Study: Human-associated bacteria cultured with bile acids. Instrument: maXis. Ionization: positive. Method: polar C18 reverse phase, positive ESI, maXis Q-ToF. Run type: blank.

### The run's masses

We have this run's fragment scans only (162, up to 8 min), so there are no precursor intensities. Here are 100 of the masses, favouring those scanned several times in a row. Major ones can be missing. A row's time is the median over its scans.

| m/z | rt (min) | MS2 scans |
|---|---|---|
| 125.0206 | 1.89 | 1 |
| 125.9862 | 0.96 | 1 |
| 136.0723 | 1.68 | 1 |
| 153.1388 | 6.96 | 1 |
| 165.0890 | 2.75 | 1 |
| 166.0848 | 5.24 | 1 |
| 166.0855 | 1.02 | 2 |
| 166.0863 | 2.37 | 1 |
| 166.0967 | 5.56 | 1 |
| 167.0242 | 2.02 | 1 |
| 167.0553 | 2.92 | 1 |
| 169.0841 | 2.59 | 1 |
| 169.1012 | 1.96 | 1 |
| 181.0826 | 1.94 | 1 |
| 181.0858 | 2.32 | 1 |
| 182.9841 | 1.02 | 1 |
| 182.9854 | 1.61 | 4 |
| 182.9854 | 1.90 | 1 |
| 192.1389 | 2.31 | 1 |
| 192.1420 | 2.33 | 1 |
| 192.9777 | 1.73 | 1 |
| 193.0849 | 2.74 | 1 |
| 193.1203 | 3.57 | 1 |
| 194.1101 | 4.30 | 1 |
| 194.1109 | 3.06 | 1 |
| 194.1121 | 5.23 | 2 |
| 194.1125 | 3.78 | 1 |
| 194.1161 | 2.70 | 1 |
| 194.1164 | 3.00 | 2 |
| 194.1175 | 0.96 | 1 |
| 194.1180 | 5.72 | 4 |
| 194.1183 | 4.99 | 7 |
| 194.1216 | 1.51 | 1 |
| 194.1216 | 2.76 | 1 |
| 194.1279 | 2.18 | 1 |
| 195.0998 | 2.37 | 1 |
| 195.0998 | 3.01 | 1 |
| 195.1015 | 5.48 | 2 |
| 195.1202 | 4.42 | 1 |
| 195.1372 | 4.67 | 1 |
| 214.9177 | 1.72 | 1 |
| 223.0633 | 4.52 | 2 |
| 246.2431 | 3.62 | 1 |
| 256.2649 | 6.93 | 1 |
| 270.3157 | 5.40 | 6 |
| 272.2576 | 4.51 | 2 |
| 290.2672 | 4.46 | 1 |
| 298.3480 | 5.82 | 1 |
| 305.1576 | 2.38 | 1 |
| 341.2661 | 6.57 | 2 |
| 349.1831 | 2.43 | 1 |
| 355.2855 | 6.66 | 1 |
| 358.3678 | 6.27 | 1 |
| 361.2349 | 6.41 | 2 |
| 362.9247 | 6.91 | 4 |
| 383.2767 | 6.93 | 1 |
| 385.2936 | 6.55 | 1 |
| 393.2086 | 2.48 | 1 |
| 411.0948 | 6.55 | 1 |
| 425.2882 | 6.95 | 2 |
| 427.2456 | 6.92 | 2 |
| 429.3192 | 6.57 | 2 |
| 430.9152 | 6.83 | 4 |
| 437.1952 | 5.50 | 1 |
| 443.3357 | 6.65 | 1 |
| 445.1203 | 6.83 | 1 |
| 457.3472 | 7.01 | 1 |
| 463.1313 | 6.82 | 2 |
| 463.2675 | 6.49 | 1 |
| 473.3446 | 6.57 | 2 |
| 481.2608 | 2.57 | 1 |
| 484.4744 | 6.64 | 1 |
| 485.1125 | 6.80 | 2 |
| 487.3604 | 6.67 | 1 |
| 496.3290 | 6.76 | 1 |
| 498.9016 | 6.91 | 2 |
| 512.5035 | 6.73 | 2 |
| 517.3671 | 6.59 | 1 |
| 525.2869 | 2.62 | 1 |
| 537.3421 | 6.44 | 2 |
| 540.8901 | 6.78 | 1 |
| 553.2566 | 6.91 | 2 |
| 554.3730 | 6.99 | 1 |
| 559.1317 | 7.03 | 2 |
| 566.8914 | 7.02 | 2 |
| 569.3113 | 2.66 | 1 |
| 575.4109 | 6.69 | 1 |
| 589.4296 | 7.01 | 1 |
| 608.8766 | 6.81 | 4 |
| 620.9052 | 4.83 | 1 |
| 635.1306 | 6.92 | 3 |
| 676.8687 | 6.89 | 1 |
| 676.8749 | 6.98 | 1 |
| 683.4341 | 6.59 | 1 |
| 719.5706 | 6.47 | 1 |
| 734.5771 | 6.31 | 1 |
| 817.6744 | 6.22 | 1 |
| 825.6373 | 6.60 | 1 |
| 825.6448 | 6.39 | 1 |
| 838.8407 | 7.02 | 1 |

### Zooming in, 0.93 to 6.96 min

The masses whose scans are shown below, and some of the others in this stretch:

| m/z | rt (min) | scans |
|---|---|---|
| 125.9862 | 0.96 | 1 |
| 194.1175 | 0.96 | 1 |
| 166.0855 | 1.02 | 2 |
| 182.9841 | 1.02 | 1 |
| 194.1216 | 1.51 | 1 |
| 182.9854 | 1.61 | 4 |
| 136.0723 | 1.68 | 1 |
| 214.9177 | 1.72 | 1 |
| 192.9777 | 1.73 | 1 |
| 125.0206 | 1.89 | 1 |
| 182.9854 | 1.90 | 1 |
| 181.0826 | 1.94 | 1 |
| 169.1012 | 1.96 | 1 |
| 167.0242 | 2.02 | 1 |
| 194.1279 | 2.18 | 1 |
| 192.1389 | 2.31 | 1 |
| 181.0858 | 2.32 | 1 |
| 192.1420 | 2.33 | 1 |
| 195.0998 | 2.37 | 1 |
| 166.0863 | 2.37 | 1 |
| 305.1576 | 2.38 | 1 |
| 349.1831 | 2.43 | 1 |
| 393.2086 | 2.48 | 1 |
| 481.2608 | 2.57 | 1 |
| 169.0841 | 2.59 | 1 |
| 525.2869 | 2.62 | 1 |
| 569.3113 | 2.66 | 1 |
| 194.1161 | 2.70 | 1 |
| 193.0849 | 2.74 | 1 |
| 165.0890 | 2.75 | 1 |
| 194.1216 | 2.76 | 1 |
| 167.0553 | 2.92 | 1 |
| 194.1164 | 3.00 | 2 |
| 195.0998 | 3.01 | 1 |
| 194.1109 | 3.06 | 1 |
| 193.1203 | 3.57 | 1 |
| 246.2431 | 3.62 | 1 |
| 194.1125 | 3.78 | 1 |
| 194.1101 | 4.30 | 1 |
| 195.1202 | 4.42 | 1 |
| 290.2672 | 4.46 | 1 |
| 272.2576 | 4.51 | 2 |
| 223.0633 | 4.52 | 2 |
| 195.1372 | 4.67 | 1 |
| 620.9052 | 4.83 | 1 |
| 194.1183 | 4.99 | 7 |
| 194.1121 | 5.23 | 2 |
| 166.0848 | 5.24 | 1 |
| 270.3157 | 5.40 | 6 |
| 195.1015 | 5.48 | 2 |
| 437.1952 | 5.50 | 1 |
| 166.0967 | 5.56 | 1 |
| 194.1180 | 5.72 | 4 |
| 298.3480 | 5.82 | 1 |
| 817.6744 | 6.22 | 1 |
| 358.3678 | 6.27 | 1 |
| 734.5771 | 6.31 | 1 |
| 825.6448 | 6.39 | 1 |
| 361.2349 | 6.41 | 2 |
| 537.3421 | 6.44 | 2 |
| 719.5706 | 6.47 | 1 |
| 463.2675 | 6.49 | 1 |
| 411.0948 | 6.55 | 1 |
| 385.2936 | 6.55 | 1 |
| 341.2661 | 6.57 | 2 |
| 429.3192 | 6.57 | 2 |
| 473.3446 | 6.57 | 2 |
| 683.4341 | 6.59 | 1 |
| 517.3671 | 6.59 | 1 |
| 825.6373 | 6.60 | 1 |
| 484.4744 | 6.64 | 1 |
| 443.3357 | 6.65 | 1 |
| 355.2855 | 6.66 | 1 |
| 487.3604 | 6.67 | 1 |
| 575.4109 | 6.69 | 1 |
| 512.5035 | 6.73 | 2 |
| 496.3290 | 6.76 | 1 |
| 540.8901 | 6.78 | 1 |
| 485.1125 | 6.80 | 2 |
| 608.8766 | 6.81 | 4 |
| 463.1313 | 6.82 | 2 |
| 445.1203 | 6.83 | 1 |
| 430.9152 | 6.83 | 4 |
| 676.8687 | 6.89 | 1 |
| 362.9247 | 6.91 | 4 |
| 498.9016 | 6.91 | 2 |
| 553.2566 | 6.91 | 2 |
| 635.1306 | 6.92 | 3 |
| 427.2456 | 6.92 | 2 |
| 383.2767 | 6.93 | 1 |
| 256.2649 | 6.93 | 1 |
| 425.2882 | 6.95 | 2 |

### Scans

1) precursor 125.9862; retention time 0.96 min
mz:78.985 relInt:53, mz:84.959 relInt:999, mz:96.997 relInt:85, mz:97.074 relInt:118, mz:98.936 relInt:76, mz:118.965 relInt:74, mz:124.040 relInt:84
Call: Likely inorganic or metal-containing ion. Estimated probability 0.65.

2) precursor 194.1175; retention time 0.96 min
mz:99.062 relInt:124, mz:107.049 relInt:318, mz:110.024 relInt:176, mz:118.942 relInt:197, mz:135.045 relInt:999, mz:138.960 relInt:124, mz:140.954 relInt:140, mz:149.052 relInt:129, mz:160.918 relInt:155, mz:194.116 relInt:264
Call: Likely formula C11H15NO2 ([M+H]+, ion C11H16NO2+). Estimated probability 0.81.
Fragment ions: m/z 107.049 C7H7O+ loss of C4H9NO; m/z 110.024 C5H4NO2+ loss of C6H12; m/z 135.045 C8H7O2+ loss of C3H9N; m/z 194.116 precursor

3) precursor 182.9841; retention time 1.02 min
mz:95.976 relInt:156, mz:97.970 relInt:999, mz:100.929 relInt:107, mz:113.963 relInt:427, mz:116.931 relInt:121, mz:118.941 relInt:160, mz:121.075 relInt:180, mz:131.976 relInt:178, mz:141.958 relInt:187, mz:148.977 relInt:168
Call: Likely inorganic or metal-containing ion. Estimated probability 0.65.

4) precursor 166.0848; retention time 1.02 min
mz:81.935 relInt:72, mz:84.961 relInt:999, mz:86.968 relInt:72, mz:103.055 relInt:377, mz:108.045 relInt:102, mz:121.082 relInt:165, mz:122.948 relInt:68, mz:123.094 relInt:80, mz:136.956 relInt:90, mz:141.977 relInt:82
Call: By mass alone: 108.045 C6H6NO+, 103.055 C8H7+. No formula scored well. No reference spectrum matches.

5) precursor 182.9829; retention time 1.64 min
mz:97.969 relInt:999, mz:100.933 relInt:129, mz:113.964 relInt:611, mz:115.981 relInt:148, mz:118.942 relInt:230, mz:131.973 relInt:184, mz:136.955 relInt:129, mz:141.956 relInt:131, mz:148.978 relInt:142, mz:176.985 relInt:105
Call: Likely inorganic or metal-containing ion. Estimated probability 0.65.

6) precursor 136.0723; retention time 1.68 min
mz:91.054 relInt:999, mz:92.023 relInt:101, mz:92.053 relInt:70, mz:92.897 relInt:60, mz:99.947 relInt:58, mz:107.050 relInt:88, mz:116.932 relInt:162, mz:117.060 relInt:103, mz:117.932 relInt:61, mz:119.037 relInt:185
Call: Best ion formula, uncertain: C3H10N3O3+. Possibly formed in the source. Much of the strong signal is not assigned to this ion.

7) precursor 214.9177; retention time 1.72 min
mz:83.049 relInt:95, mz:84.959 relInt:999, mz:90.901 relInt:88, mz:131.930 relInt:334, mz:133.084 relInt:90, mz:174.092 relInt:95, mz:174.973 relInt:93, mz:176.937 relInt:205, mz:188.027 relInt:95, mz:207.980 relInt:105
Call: Likely inorganic or metal-containing ion. Estimated probability 0.65.

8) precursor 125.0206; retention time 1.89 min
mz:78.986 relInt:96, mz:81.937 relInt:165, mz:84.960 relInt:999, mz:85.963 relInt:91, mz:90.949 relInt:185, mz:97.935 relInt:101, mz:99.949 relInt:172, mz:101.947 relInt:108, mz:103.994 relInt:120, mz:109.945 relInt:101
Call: Likely inorganic or metal-containing ion. Estimated probability 0.65.

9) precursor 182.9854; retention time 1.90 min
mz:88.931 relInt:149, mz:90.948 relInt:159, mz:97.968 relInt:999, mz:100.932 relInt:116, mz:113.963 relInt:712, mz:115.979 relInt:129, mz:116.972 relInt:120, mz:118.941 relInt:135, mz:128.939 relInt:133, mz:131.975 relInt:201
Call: Likely inorganic or metal-containing ion. Estimated probability 0.80.

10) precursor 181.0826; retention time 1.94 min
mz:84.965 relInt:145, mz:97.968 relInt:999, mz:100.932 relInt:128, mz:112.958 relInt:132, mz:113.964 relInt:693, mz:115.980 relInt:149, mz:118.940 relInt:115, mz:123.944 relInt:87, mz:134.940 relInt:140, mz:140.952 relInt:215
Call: Likely inorganic or metal-containing ion. This scan alone may not settle the call. Estimated probability 0.68.

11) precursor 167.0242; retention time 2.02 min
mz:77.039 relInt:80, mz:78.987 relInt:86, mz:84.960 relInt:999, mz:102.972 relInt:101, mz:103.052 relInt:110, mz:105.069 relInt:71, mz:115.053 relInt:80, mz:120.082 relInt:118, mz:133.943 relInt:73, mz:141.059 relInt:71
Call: By mass alone: 77.039 C6H5+. No formula scored well. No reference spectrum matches.

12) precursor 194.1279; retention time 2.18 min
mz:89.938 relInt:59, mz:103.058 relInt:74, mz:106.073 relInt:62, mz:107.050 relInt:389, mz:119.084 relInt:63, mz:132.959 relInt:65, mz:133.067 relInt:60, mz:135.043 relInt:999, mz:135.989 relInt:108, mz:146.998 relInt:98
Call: Best ion formula, uncertain: C10H16N3O+. This spectrum alone may not be enough to confirm it.

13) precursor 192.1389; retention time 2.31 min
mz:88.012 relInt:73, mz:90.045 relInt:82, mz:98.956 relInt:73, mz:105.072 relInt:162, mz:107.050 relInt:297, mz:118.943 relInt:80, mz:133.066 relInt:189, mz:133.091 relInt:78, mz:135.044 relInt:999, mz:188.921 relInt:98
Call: Composition C12H18NO+; not identified further. This scan alone may not settle the call. Much of the strong signal is not assigned to this ion.

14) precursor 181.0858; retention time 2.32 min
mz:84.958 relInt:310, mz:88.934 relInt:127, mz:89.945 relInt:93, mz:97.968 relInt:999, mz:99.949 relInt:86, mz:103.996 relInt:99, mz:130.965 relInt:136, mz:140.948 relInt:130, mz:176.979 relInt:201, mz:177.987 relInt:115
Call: Best ion formula, uncertain: C10H13O3+. Much of the strong signal is not assigned to this ion.

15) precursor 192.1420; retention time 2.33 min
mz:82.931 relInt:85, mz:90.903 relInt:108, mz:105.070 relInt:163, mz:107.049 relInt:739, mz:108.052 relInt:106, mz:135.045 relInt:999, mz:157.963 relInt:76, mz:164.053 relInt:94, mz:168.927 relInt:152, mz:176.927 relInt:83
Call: No formula scored well. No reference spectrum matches.

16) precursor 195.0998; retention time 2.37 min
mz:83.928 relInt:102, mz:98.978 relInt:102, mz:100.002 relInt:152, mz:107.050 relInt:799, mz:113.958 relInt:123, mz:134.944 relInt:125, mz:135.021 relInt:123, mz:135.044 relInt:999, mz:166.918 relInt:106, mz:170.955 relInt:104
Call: No formula scored well. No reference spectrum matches.

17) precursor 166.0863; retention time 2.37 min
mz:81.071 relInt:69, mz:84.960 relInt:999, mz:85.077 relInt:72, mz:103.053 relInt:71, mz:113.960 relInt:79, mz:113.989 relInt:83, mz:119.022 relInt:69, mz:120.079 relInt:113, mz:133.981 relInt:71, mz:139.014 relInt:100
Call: Composition C9H12NO2+; not identified further. Much of the strong signal is not assigned to this ion.

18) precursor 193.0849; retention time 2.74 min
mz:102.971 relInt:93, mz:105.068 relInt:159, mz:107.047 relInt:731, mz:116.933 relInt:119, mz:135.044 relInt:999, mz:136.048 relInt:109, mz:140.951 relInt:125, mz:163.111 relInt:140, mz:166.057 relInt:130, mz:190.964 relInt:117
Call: Composition C11H13O3+; not identified further. This scan alone may not settle the call. Much of the strong signal is not assigned to this ion.

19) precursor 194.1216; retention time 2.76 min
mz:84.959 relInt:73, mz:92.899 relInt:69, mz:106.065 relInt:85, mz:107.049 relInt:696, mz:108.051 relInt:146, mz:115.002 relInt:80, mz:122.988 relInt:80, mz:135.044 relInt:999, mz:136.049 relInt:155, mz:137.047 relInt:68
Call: No formula scored well. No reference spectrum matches.

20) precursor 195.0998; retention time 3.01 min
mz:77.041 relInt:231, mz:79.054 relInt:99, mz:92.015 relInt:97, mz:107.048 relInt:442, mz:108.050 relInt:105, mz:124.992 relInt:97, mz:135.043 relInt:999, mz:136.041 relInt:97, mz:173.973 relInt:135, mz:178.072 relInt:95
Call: By mass alone: 79.054 C6H7+. No formula scored well. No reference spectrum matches.

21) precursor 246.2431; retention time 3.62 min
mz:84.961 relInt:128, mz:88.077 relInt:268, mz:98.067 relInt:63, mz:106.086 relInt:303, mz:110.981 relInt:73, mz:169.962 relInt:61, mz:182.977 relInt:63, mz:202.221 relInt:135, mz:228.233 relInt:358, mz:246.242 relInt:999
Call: Composition C14H32NO2+; not identified further.

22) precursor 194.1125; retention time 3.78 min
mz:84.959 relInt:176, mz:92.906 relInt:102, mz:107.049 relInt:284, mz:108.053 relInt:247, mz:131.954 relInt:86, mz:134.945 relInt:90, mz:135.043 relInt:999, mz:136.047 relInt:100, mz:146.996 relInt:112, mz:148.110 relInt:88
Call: No formula scored well. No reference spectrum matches.

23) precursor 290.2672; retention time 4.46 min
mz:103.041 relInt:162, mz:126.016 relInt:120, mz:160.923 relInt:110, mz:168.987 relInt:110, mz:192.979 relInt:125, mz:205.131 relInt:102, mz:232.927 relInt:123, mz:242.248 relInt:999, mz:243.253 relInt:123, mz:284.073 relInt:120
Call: Composition C16H36NO3+; not identified further. This scan alone may not settle the call.

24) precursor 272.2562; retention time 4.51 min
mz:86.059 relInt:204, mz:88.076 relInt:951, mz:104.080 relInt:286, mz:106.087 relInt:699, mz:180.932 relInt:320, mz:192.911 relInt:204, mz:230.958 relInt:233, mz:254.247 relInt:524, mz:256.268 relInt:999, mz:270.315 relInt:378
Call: No formula scored well. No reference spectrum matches.

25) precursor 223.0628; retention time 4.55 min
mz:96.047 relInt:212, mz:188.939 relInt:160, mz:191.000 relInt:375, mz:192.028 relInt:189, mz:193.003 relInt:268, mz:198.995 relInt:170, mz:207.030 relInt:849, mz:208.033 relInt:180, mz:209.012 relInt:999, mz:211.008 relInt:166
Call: Best ion formula, uncertain: C9H19S3+. This scan alone may not settle the call. Much of the strong signal is not assigned to this ion.

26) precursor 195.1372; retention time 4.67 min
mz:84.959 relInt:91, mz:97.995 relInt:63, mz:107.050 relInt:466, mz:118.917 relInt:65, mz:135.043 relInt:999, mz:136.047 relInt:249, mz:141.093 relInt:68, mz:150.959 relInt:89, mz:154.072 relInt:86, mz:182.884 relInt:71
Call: Best ion formula, uncertain: C12H19O2+. This scan alone may not settle the call. Much of the strong signal is not assigned to this ion.

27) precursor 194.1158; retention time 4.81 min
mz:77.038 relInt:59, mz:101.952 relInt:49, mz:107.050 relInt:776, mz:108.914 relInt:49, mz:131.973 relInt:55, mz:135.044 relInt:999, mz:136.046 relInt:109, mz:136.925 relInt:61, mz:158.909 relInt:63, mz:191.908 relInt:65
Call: By mass alone: 77.038 C6H5+. No formula scored well. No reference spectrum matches.

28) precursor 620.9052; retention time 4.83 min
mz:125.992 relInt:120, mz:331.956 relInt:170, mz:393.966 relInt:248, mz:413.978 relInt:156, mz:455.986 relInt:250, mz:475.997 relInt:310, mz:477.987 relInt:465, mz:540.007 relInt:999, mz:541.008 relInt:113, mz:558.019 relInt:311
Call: Likely inorganic or metal-containing ion. Estimated probability 0.65.

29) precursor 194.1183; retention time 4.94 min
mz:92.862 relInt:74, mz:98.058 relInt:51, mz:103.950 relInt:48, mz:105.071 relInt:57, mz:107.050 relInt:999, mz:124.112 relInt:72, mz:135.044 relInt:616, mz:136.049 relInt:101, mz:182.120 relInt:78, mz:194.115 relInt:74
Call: Best ion formula, uncertain: C11H16NO2+. This scan alone may not settle the call. Estimated probability 0.88.
Possible structures (probability): (4-carboxyphenyl)methyl-trimethylazanium, C[N+](C)(C)Cc1ccc(C(=O)O)cc1 as [M]+ (11%); 2-phenyl-2-(trimethylazaniumyl)acetate, C[N+](C)(C)C(C(=O)[O-])c1ccccc1 as [M+H]+ (3%); C[N+](C)(C)CC(=O)c1ccc(O)cc1 as [M]+ (in silico) (3%); other (83%)
Fragment ions: m/z 107.050 C7H7O+ loss of C4H9NO; m/z 124.112 C8H14N+ loss of C3H2O2; m/z 135.044 C8H7O2+ loss of C3H9N; m/z 194.115 precursor

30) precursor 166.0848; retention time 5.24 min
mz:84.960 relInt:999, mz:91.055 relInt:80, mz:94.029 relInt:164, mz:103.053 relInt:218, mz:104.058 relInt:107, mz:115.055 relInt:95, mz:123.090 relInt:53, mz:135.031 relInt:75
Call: Best ion formula, uncertain: C9H12NO2+. Much of the strong signal is not assigned to this ion.

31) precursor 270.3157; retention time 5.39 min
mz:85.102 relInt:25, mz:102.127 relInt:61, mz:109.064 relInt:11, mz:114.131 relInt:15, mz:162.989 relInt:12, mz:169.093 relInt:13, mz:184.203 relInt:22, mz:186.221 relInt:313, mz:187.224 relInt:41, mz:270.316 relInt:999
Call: Composition C18H40N+; not identified further. This scan alone may not settle the call. Estimated probability 0.96.
Fragment ions: m/z 85.102 C6H13+; m/z 102.127 C6H16N+; m/z 186.221 C12H28N+ loss of C6H12; m/z 270.316 precursor

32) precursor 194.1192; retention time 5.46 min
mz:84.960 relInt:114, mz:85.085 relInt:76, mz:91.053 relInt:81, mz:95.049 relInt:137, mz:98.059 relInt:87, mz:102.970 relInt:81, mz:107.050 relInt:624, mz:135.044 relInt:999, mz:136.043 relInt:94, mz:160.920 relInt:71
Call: By mass alone: 107.050 C7H7O+. No formula scored well. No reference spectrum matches.

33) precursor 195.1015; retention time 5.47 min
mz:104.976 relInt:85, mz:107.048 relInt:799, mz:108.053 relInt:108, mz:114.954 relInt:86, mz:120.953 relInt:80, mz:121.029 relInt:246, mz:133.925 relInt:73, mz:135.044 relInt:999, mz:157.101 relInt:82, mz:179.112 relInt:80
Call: Likely formula C11H14O3 ([M+H]+, ion C11H15O3+). Estimated probability 0.79.
Fragment ions: m/z 121.029 C7H5O2+ loss of C4H10O; m/z 135.044 C8H7O2+ loss of C3H8O

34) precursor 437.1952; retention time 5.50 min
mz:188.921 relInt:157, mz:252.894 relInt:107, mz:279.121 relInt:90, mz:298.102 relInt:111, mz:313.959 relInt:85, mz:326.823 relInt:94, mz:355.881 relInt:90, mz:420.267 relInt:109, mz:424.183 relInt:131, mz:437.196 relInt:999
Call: Best ion formula, uncertain: C24H30NaO6+. This scan alone may not settle the call.

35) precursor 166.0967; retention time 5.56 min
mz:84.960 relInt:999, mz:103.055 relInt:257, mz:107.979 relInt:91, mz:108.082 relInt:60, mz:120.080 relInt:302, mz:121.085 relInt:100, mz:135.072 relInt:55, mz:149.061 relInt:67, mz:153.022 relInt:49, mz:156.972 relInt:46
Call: Best ion formula, uncertain: C8H12N3O+. This scan alone may not settle the call. Much of the strong signal is not assigned to this ion.

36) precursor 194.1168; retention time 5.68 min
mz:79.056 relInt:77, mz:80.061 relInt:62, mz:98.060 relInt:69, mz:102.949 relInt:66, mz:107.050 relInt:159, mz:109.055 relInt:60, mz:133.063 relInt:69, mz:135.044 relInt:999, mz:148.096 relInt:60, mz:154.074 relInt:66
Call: Composition C11H16NO2+; not identified further. This scan alone may not settle the call. Estimated probability 0.97.
Fragment ions: m/z 98.060 C5H8NO+ loss of C6H8O; m/z 107.050 C7H7O+ loss of C4H9NO; m/z 135.044 C8H7O2+ loss of C3H9N

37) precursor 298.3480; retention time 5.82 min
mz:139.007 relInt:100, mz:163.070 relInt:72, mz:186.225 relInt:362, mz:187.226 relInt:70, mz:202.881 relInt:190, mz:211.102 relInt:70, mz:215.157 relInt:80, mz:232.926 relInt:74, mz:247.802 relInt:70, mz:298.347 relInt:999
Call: Best ion formula, uncertain: C20H44N+. This scan alone may not settle the call.

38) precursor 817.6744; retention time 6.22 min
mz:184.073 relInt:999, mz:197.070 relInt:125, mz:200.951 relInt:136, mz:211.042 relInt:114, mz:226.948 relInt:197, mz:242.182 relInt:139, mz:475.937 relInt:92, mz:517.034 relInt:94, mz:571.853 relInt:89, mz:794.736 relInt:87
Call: Tentatively the lipid PC O-38:2 (C46H90NO7P, [M+NH4]+). This scan alone may not settle the call. Estimated probability 0.69.
Fragment ions: m/z 184.073 C5H15NO4P+; m/z 197.070 C5H14N2O4P+

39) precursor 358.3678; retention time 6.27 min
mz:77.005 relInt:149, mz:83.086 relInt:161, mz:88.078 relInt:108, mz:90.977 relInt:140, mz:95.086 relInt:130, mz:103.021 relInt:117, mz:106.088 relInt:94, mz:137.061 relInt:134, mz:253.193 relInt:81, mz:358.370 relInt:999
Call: Best ion formula, uncertain: C22H48NO2+.

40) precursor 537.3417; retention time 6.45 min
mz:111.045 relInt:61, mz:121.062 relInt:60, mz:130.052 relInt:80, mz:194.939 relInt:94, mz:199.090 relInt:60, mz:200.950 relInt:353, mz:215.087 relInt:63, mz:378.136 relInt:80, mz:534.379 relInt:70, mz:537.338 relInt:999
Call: Best ion formula, uncertain: C28H50NaO8+. This scan alone may not settle the call.

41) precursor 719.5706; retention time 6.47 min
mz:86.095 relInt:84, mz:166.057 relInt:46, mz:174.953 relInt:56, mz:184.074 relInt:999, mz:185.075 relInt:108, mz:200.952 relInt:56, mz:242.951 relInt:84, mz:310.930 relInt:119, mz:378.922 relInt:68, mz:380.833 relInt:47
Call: Likely formula C39H79N2O7P ([M+H]+, ion C39H80N2O7P+). Estimated probability 0.79. Class: Glycerophospholipids.
Fragment ions: m/z 184.074 C5H15NO4P+

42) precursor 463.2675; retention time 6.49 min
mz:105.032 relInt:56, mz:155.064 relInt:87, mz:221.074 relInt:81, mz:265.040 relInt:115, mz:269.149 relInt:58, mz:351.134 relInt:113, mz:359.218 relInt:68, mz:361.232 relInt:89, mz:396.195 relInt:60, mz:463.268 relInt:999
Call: Best ion formula, uncertain: C24H40NaO7+. This scan alone may not settle the call.

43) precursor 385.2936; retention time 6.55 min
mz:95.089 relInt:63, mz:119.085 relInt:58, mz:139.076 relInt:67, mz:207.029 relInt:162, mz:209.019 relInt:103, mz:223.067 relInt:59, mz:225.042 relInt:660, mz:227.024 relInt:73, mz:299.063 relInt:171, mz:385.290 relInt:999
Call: Likely siloxane background ion. This scan alone may not settle the call. Estimated probability 0.93.

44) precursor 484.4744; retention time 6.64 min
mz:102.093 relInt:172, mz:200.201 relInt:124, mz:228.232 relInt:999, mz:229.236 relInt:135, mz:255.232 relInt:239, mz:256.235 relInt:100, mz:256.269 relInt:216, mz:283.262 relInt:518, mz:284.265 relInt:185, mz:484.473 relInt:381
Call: Best ion formula, uncertain: C30H62NO3+. This scan alone may not settle the call. Estimated probability 0.89.
Fragment ions: m/z 200.201 C12H26NO+; m/z 228.232 C14H30NO+; m/z 255.232 C16H31O2+; m/z 283.262 C18H35O2+; m/z 484.473 precursor

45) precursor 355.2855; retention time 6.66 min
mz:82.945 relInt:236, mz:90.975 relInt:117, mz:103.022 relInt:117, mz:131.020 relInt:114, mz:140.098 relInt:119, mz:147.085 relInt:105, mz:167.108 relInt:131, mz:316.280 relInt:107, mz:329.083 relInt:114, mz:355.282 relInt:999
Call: By mass alone: 167.108 C10H15O2+. No formula scored well. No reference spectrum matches.

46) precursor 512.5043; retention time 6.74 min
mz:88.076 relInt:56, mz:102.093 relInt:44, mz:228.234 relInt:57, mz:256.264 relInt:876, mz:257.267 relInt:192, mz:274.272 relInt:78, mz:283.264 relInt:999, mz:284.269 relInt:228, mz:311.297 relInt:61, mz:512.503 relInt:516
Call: Composition C32H66NO3+; not identified further. This scan alone may not settle the call. Estimated probability 0.94.
Fragment ions: m/z 88.076 C4H10NO+; m/z 256.264 C16H34NO+; m/z 274.272 C16H36NO2+; m/z 283.264 C18H35O2+; m/z 512.503 precursor

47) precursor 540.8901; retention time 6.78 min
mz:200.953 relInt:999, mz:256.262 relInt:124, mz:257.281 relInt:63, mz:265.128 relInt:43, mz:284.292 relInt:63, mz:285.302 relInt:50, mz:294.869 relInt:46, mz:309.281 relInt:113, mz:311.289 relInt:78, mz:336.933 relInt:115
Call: Likely inorganic or metal-containing ion. This scan alone may not settle the call. Estimated probability 0.76.

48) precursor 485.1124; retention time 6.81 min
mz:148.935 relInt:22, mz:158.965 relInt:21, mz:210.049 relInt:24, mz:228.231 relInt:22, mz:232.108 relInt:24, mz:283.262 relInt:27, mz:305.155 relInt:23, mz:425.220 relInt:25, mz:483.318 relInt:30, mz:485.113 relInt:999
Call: Best ion formula, uncertain: C23H21F3N2NaO3S+. Another ion of the same compound would help confirm this.

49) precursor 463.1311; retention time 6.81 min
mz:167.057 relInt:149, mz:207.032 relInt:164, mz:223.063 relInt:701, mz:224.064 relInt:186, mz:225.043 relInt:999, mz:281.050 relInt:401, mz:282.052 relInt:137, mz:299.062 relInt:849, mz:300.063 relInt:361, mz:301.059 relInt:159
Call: No formula scored well. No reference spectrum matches.

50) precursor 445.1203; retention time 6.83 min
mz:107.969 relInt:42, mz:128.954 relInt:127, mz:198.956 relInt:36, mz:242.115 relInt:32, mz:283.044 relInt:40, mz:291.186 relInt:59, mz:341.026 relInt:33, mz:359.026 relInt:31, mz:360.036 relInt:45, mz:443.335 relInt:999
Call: Best ion formula, uncertain: C23H20F3N2O2S+. Another ion of the same compound would help confirm this. Much of the strong signal is not assigned to this ion.

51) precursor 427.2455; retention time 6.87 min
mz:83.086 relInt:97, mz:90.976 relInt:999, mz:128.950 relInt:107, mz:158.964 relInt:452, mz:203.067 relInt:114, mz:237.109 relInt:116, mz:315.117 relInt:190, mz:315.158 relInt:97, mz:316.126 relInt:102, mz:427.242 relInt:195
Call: Best ion formula, uncertain: C24H36NaO5+. This scan alone may not settle the call. Much of the strong signal is not assigned to this ion.

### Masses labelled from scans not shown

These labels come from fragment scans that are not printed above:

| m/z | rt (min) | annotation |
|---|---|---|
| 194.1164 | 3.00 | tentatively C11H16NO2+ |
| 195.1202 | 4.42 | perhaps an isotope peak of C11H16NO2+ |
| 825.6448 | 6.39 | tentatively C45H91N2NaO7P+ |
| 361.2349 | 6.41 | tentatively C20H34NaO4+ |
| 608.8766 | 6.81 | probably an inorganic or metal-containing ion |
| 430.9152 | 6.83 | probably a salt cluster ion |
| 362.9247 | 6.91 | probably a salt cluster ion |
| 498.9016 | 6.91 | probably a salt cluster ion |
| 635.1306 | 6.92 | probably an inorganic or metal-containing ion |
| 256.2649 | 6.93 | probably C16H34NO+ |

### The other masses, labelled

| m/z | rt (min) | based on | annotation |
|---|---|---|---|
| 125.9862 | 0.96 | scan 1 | probably an inorganic or metal-containing ion |
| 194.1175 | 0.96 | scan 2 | probably C11H15NO2 [M+H]+ |
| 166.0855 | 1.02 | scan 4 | no label |
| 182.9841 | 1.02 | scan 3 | probably an inorganic or metal-containing ion |
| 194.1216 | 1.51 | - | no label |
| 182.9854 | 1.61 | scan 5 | probably an inorganic or metal-containing ion |
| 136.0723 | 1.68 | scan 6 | tentatively C3H10N3O3+ (the spectrum may be mixed) |
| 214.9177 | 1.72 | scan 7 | probably an inorganic or metal-containing ion |
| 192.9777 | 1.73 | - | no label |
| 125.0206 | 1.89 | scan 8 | probably an inorganic or metal-containing ion |
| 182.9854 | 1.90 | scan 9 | probably an inorganic or metal-containing ion |
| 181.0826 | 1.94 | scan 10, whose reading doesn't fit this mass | no label |
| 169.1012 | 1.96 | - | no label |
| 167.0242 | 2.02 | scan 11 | no label |
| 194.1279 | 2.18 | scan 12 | tentatively C10H16N3O+ |
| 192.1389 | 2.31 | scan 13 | probably C12H18NO+ (the spectrum may be mixed) |
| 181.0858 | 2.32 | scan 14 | tentatively C10H13O3+ (the spectrum may be mixed) |
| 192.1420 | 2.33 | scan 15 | no label |
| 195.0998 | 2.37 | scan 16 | no label |
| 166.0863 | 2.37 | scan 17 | probably C9H12NO2+ (the spectrum may be mixed) |
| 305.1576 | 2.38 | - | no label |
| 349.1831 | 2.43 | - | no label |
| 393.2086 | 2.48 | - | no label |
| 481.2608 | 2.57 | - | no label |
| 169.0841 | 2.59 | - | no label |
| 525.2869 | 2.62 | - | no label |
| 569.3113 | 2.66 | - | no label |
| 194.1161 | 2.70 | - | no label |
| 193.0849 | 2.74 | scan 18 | probably C11H13O3+ (the spectrum may be mixed) |
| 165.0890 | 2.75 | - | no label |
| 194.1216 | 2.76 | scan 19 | no label |
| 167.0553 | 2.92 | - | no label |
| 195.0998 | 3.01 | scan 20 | no label |
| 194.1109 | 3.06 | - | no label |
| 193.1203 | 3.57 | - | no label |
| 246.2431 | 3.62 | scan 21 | probably C14H32NO2+ |
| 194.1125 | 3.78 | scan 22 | no label |
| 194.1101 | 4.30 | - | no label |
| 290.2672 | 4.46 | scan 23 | probably C16H36NO3+ |
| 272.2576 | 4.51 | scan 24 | no label |
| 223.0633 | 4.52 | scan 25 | tentatively C9H19S3+ (the spectrum may be mixed) |
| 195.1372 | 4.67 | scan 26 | tentatively C12H19O2+ (the spectrum may be mixed) |
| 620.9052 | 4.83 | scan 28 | probably an inorganic or metal-containing ion |
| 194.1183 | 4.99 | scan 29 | tentatively C11H16NO2+ |
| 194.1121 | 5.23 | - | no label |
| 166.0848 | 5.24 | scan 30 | tentatively C9H12NO2+ (the spectrum may be mixed) |
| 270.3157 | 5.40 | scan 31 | probably C18H40N+ |
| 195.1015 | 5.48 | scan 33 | probably C11H14O3 [M+H]+ |
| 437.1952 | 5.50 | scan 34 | tentatively C24H30NaO6+ |
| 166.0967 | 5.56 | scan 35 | tentatively C8H12N3O+ (the spectrum may be mixed) |
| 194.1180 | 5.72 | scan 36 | probably C11H16NO2+ |
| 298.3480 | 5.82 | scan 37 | tentatively C20H44N+ |
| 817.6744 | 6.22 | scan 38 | tentatively PC O-38:2, C46H90NO7P [M+NH4]+ |
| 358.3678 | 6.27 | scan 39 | tentatively C22H48NO2+ |
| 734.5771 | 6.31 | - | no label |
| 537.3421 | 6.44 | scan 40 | tentatively C28H50NaO8+ |
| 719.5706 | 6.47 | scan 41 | probably C39H79N2O7P [M+H]+ |
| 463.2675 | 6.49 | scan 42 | tentatively C24H40NaO7+ |
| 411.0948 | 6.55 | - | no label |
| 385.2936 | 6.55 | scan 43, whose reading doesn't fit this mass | probably an ethoxylated polymer, in a series 44.026 Da apart in neutral mass |
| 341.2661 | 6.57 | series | probably an ethoxylated polymer, in a series 44.026 Da apart in neutral mass |
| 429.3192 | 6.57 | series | probably an ethoxylated polymer, in a series 44.026 Da apart in neutral mass |
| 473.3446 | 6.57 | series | probably an ethoxylated polymer, in a series 44.026 Da apart in neutral mass |
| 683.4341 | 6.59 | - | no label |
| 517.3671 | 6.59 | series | probably an ethoxylated polymer, in a series 44.026 Da apart in neutral mass |
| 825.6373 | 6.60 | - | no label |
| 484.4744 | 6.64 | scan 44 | tentatively C30H62NO3+ |
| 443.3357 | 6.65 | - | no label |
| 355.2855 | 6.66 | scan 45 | no label |
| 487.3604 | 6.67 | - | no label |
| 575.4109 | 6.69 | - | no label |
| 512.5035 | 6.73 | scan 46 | probably C32H66NO3+ |
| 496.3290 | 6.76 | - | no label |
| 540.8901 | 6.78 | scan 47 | probably an inorganic or metal-containing ion |
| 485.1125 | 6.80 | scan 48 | tentatively C23H21F3N2NaO3S+ |
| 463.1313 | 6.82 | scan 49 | no label |
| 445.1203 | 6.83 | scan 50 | tentatively C23H20F3N2O2S+ (the spectrum may be mixed) |
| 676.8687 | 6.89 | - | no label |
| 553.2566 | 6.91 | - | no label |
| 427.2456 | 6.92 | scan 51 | tentatively C24H36NaO5+ (the spectrum may be mixed) |
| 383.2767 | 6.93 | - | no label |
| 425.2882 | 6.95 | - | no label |